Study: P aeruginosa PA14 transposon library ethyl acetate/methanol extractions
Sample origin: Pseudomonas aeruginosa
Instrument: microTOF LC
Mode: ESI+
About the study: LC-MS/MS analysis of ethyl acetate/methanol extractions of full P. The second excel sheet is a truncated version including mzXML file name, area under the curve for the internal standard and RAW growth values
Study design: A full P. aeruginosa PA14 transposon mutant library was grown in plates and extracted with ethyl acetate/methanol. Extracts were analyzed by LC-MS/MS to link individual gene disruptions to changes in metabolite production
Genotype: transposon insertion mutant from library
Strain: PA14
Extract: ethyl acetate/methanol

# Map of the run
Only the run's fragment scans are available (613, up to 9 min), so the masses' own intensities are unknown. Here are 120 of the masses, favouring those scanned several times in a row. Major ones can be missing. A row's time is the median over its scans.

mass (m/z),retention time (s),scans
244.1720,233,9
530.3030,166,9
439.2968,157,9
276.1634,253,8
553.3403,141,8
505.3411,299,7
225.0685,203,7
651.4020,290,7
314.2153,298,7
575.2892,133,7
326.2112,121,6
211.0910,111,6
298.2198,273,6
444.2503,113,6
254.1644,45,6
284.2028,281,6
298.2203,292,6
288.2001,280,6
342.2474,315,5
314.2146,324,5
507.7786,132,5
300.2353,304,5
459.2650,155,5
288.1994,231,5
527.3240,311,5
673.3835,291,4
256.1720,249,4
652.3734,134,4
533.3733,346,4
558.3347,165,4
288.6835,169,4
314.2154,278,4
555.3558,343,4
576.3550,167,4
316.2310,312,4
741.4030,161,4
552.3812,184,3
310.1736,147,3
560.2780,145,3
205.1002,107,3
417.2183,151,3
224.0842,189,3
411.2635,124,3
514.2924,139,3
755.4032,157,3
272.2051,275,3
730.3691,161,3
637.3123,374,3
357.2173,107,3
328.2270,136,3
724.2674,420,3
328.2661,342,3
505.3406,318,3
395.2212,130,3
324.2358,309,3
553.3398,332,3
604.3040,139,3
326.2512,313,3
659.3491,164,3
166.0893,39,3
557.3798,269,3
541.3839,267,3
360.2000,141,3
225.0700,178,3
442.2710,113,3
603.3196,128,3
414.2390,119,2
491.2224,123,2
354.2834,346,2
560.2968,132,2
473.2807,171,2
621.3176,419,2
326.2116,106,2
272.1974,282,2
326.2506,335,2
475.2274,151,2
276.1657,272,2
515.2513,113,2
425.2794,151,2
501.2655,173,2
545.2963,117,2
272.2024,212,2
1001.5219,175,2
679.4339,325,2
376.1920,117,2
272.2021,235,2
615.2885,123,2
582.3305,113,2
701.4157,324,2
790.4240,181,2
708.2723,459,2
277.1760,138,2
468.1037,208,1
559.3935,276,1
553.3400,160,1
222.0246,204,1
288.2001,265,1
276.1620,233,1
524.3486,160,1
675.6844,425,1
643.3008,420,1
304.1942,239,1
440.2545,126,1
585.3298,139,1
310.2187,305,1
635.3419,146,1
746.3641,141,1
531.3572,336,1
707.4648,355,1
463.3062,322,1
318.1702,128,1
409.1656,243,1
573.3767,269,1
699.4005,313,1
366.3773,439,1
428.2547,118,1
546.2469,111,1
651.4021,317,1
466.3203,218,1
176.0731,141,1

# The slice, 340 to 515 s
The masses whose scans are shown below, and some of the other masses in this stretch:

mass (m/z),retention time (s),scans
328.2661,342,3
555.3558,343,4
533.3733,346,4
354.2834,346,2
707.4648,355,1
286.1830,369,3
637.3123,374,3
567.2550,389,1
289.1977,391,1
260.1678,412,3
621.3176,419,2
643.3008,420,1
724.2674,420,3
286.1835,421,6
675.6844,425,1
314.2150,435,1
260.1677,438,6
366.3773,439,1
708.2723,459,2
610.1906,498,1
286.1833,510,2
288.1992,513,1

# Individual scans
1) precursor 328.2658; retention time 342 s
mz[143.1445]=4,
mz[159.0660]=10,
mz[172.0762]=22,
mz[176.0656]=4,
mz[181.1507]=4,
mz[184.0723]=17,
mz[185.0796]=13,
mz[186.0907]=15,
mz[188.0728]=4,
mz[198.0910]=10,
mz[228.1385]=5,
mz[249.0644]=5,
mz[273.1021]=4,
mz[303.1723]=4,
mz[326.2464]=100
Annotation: Composition C22H34NO+; not identified further.

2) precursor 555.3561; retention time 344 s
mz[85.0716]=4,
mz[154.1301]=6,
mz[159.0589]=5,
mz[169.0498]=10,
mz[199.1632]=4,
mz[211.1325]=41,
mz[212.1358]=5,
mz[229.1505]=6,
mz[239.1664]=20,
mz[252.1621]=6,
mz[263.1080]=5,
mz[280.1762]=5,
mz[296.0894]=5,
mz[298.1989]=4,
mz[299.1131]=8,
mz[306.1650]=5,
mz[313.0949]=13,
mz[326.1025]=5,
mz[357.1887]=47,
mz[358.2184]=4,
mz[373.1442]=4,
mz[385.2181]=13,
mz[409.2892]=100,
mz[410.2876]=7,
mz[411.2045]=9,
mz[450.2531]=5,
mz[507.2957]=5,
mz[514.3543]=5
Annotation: Tentatively CCCCCCCCCC(CC(=O)O)OC(=O)CC(CCCCCCC)OC1OC(C)C(O)C(O)C1O or a related isomer (C28H52O9, [M+Na]+). Confidence 0.52. Class: Fatty Acyls.
Chance of each structure for C28H52O9 [M+Na]+:
  CCCCCCCCCC(CC(=O)O)OC(=O)CC(CCCCCCC)OC1OC(C)C(O)C(O)C1O 0.35
  CCCCCCCCCC(CC(=O)OC(CCCCCCC)CC(=O)O)OC1OC(C)C(O)C(O)C1O 0.05
  other 0.60

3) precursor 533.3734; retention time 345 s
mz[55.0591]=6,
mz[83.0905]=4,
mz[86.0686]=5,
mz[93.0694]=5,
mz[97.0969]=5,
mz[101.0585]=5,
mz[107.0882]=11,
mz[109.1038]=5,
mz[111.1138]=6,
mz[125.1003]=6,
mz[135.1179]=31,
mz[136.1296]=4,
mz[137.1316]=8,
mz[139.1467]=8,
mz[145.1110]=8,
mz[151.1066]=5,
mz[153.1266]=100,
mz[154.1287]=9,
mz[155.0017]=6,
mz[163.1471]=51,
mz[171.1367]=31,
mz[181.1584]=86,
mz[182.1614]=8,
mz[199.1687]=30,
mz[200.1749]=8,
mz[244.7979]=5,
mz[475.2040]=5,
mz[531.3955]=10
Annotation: Elutes with scan 2, and the two masses fit one molecule, C28H52O9, as [M+Na]+ there and [M+H]+ here. Without that clue: Tentatively CCCCCCCCCC(CC(=O)OC(CCCCCCC)CC(=O)O)OC1OC(C)C(O)C(O)C1O or a related isomer (C28H52O9, [M+H]+). Confidence 0.52. Class: Fatty Acyls.
Chance of each structure for C28H52O9 [M+H]+:
  CCCCCCCCCC(CC(=O)OC(CCCCCCC)CC(=O)O)OC1OC(C)C(O)C(O)C1O 0.26
  CCCCCCCCCC(CC(=O)O)OC(=O)CC(CCCCCCC)OC1OC(C)C(O)C(O)C1O 0.18
  other 0.56

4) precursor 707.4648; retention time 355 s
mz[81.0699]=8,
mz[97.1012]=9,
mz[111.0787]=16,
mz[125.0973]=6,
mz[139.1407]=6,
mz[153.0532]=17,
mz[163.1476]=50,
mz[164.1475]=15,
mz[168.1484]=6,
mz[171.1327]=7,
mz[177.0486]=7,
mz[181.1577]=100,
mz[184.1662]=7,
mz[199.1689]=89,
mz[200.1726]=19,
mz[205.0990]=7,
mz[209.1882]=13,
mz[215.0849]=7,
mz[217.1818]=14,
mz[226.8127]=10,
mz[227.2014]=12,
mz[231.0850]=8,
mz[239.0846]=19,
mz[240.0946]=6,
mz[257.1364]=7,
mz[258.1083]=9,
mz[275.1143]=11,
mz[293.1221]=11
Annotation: Ion formula probably C36H67O13+. This scan alone may not settle the call. Confidence 0.72.
Chance of each structure for C36H66O13 [M+H]+:
  CCCCCCCCCC(CC(=O)O)OC(=O)CC(CCCCCCCCC)OC1OC(C)C(O)C(O)C1OC1OC(C)C(O)C(O)C1O 0.13
  other 0.87

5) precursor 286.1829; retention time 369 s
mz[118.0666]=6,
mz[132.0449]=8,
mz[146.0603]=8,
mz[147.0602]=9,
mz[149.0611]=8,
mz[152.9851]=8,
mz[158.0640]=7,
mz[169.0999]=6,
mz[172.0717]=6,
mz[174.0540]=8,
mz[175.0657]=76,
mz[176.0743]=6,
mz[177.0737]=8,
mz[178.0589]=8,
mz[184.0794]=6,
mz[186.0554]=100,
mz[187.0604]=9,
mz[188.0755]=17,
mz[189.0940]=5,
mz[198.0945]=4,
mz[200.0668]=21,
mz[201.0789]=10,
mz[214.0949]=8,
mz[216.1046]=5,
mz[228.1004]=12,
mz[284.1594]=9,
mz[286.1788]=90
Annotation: Ion formula probably C18H24NO2+. This scan alone may not settle the call.

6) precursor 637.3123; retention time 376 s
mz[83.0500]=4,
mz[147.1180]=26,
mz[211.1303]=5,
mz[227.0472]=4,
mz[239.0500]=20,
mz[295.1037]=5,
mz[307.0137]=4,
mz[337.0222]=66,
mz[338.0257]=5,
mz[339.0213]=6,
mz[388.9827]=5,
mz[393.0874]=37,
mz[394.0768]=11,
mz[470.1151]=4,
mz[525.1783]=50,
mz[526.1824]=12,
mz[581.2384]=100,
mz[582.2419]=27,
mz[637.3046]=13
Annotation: Ion formula probably C33H51O8P2+. Confidence 0.58.
Chance of each structure for C33H50O8P2 [M+H]+:
  CC(C)(C)c1ccc(OP2(=O)OCC3(CO2)COP(=O)(Oc2ccc(C(C)(C)C)cc2C(C)(C)C)OC3)c(C(C)(C)C)c1 0.47
  other 0.53

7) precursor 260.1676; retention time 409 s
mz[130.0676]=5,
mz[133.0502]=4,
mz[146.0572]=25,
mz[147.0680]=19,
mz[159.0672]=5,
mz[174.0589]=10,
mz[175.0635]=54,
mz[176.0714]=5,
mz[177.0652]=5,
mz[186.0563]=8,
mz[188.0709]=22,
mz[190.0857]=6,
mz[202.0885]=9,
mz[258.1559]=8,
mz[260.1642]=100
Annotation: Ion C16H22NO2+, likely [M+H]+ of C16H21NO2; structure open. Confidence 0.76.
Chance of each structure for C16H21NO2 [M+H]+:
  2-heptyl-3-hydroxy-4(1H)-Quinolone, CCCCCCCc1nc2ccccc2c(O)c1O 0.38
  other 0.62

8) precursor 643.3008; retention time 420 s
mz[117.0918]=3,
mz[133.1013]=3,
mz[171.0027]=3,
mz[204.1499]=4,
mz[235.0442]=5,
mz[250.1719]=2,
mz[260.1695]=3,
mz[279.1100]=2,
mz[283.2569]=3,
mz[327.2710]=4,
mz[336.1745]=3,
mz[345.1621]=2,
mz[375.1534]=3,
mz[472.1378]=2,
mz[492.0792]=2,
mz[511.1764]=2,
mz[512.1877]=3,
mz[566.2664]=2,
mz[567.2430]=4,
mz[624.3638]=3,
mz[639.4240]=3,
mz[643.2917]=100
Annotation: Ion formula probably C33H50NaO7P2+. This ion alone may not settle the call. Confidence 0.59.

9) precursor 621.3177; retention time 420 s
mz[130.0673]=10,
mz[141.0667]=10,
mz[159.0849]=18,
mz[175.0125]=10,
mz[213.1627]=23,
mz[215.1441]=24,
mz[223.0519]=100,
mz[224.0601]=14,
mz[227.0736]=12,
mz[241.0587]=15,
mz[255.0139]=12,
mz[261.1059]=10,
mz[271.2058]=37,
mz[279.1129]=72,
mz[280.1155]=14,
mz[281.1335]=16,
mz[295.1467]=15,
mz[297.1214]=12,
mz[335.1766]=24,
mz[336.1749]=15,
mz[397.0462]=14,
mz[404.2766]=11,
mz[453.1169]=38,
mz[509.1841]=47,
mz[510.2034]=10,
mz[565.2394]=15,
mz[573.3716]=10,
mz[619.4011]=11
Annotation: Ion C33H51O7P2+, likely [M+H]+ of C33H50O7P2; structure open. This scan alone may not settle the call. Confidence 0.83.
Chance of each structure for C33H50O7P2 [M+H]+:
  CC(C)(C)c1ccc(OP2OCC3(CO2)COP(=O)(Oc2ccc(C(C)(C)C)cc2C(C)(C)C)OC3)c(C(C)(C)C)c1 0.11
  other 0.89

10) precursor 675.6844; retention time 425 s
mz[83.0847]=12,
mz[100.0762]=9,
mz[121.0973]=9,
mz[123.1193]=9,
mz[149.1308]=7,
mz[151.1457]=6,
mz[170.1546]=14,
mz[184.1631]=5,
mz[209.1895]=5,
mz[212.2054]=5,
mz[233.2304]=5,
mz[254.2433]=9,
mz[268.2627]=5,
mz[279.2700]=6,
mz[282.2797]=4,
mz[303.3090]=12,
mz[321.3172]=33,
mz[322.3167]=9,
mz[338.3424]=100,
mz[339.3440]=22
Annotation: Ion formula probably C44H87N2O2+. This scan alone may not settle the call. Confidence 0.84.

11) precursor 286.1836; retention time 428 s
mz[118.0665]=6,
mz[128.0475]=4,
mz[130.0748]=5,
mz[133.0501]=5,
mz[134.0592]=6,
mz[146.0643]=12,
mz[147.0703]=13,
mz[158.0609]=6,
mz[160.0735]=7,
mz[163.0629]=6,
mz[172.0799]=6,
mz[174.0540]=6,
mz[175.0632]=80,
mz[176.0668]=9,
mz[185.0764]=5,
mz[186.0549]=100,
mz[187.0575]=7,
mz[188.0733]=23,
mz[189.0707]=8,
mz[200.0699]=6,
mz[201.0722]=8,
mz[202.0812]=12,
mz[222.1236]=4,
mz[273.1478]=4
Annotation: Likely calcium adduct ion: CaC15H29NNa+. Confidence 0.79.

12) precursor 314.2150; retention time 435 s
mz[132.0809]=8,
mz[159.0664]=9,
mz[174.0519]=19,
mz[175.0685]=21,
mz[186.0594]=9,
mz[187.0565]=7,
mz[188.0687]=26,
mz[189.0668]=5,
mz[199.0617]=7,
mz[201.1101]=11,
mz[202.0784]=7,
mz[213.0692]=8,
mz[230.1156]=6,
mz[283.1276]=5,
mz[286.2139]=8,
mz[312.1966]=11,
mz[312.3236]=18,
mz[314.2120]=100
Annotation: Ion formula probably C20H28NO2+. This scan alone may not settle the call.

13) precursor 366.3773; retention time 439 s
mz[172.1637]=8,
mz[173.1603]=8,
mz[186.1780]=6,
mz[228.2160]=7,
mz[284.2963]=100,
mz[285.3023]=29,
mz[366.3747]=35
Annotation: Ion formula probably C24H48NO+. This scan alone may not settle the call. Confidence 0.58.
Chance of each structure for C24H47NO [M+H]+:
  N-cyclohexyloctadecanamide, CCCCCCCCCCCCCCCCCC(=O)NC1CCCCC1 0.41
  other 0.59

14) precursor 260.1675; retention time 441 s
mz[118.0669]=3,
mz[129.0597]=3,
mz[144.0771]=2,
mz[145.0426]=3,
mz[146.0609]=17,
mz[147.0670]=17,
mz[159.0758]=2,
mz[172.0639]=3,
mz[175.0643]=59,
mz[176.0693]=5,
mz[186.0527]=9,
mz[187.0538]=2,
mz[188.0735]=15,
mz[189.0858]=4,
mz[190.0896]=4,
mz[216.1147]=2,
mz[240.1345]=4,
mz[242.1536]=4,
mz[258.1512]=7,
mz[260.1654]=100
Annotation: Ion C16H22NO2+, likely [M+H]+ of C16H21NO2; structure open. Confidence 0.76.
Chance of each structure for C16H21NO2 [M+H]+:
  2-heptyl-3-hydroxy-4(1H)-Quinolone, CCCCCCCc1nc2ccccc2c(O)c1O 0.38
  other 0.62

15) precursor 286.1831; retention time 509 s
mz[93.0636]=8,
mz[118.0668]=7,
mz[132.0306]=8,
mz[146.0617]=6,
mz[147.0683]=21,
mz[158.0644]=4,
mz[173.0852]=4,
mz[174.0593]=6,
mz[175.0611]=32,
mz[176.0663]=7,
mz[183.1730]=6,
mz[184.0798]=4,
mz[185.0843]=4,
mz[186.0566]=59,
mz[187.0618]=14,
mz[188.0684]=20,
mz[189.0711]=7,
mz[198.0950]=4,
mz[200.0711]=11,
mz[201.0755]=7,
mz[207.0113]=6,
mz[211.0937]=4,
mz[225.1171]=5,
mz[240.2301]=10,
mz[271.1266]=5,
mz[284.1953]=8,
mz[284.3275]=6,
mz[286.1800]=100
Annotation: Ion C18H24NO2+, likely [M+H]+ of C18H23NO2; structure open. Confidence 0.74. Class: Quinolines and derivatives.
Chance of each structure for C18H23NO2 [M+H]+:
  1-hydroxy-2-(non-1-en-1-yl)quinolin-4-one, CCCCCCCC=Cc1cc(=O)c2ccccc2n1O 0.39
  1-hydroxy-2-[(E)-non-2-enyl]quinolin-4-one, CCCCCCC=CCc1cc(=O)c2ccccc2n1O 0.03
  other 0.58

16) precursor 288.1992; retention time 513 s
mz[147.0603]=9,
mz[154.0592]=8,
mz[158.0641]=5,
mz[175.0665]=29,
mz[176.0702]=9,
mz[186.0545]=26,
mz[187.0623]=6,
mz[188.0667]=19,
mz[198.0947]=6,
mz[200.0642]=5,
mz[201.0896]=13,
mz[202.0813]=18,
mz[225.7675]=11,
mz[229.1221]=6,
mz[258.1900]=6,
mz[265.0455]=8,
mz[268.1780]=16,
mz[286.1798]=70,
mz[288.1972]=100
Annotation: Likely calcium adduct ion: CaC17H30N+. Confidence 0.56.

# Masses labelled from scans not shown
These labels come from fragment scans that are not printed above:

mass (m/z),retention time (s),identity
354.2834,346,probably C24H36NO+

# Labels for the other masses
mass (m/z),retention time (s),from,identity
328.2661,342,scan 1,probably C22H34NO+
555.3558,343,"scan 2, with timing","tentatively CCCCCCCCCC(CC(=O)O)OC(=O)CC(CCCCCCC)OC1OC(C)C(O)C(O)C1O or an isomer, C28H52O9 [M+Na]+, though it may just be [M+Na]+ of the molecule that gives 533.3733 (C28H52O9)"
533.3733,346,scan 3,"tentatively CCCCCCCCCC(CC(=O)OC(CCCCCCC)CC(=O)O)OC1OC(C)C(O)C(O)C1O or an isomer, C28H52O9 [M+H]+"
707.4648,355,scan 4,tentatively C36H67O13+
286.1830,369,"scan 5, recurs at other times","tentatively C18H24NO2+ (perhaps background, or a peak's tail)"
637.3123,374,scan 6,tentatively C33H51O8P2+
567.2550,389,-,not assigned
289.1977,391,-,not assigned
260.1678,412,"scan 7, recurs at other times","probably C16H21NO2 [M+H]+ (perhaps background, or a peak's tail)"
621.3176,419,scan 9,probably C33H50O7P2 [M+H]+
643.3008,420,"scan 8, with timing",probably [M+Na]+ of the molecule that gives 621.3176 (C33H50O7P2)
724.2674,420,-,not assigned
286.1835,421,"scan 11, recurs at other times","probably a calcium adduct ion (perhaps background, or a peak's tail)"
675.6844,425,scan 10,tentatively C44H87N2O2+
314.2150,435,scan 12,tentatively C20H28NO2+
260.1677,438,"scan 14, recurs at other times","probably C16H21NO2 [M+H]+ (perhaps background, or a peak's tail)"
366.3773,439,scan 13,tentatively C24H48NO+
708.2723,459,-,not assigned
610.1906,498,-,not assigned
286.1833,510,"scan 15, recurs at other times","probably C18H23NO2 [M+H]+ (perhaps background, or a peak's tail)"
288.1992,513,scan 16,probably a calcium adduct ion

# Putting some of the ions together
- At 419 s, 2 masses probably come from one molecule, C33H50O7P2: 621.3176 [M+H]+ and 643.3008 [M+Na]+.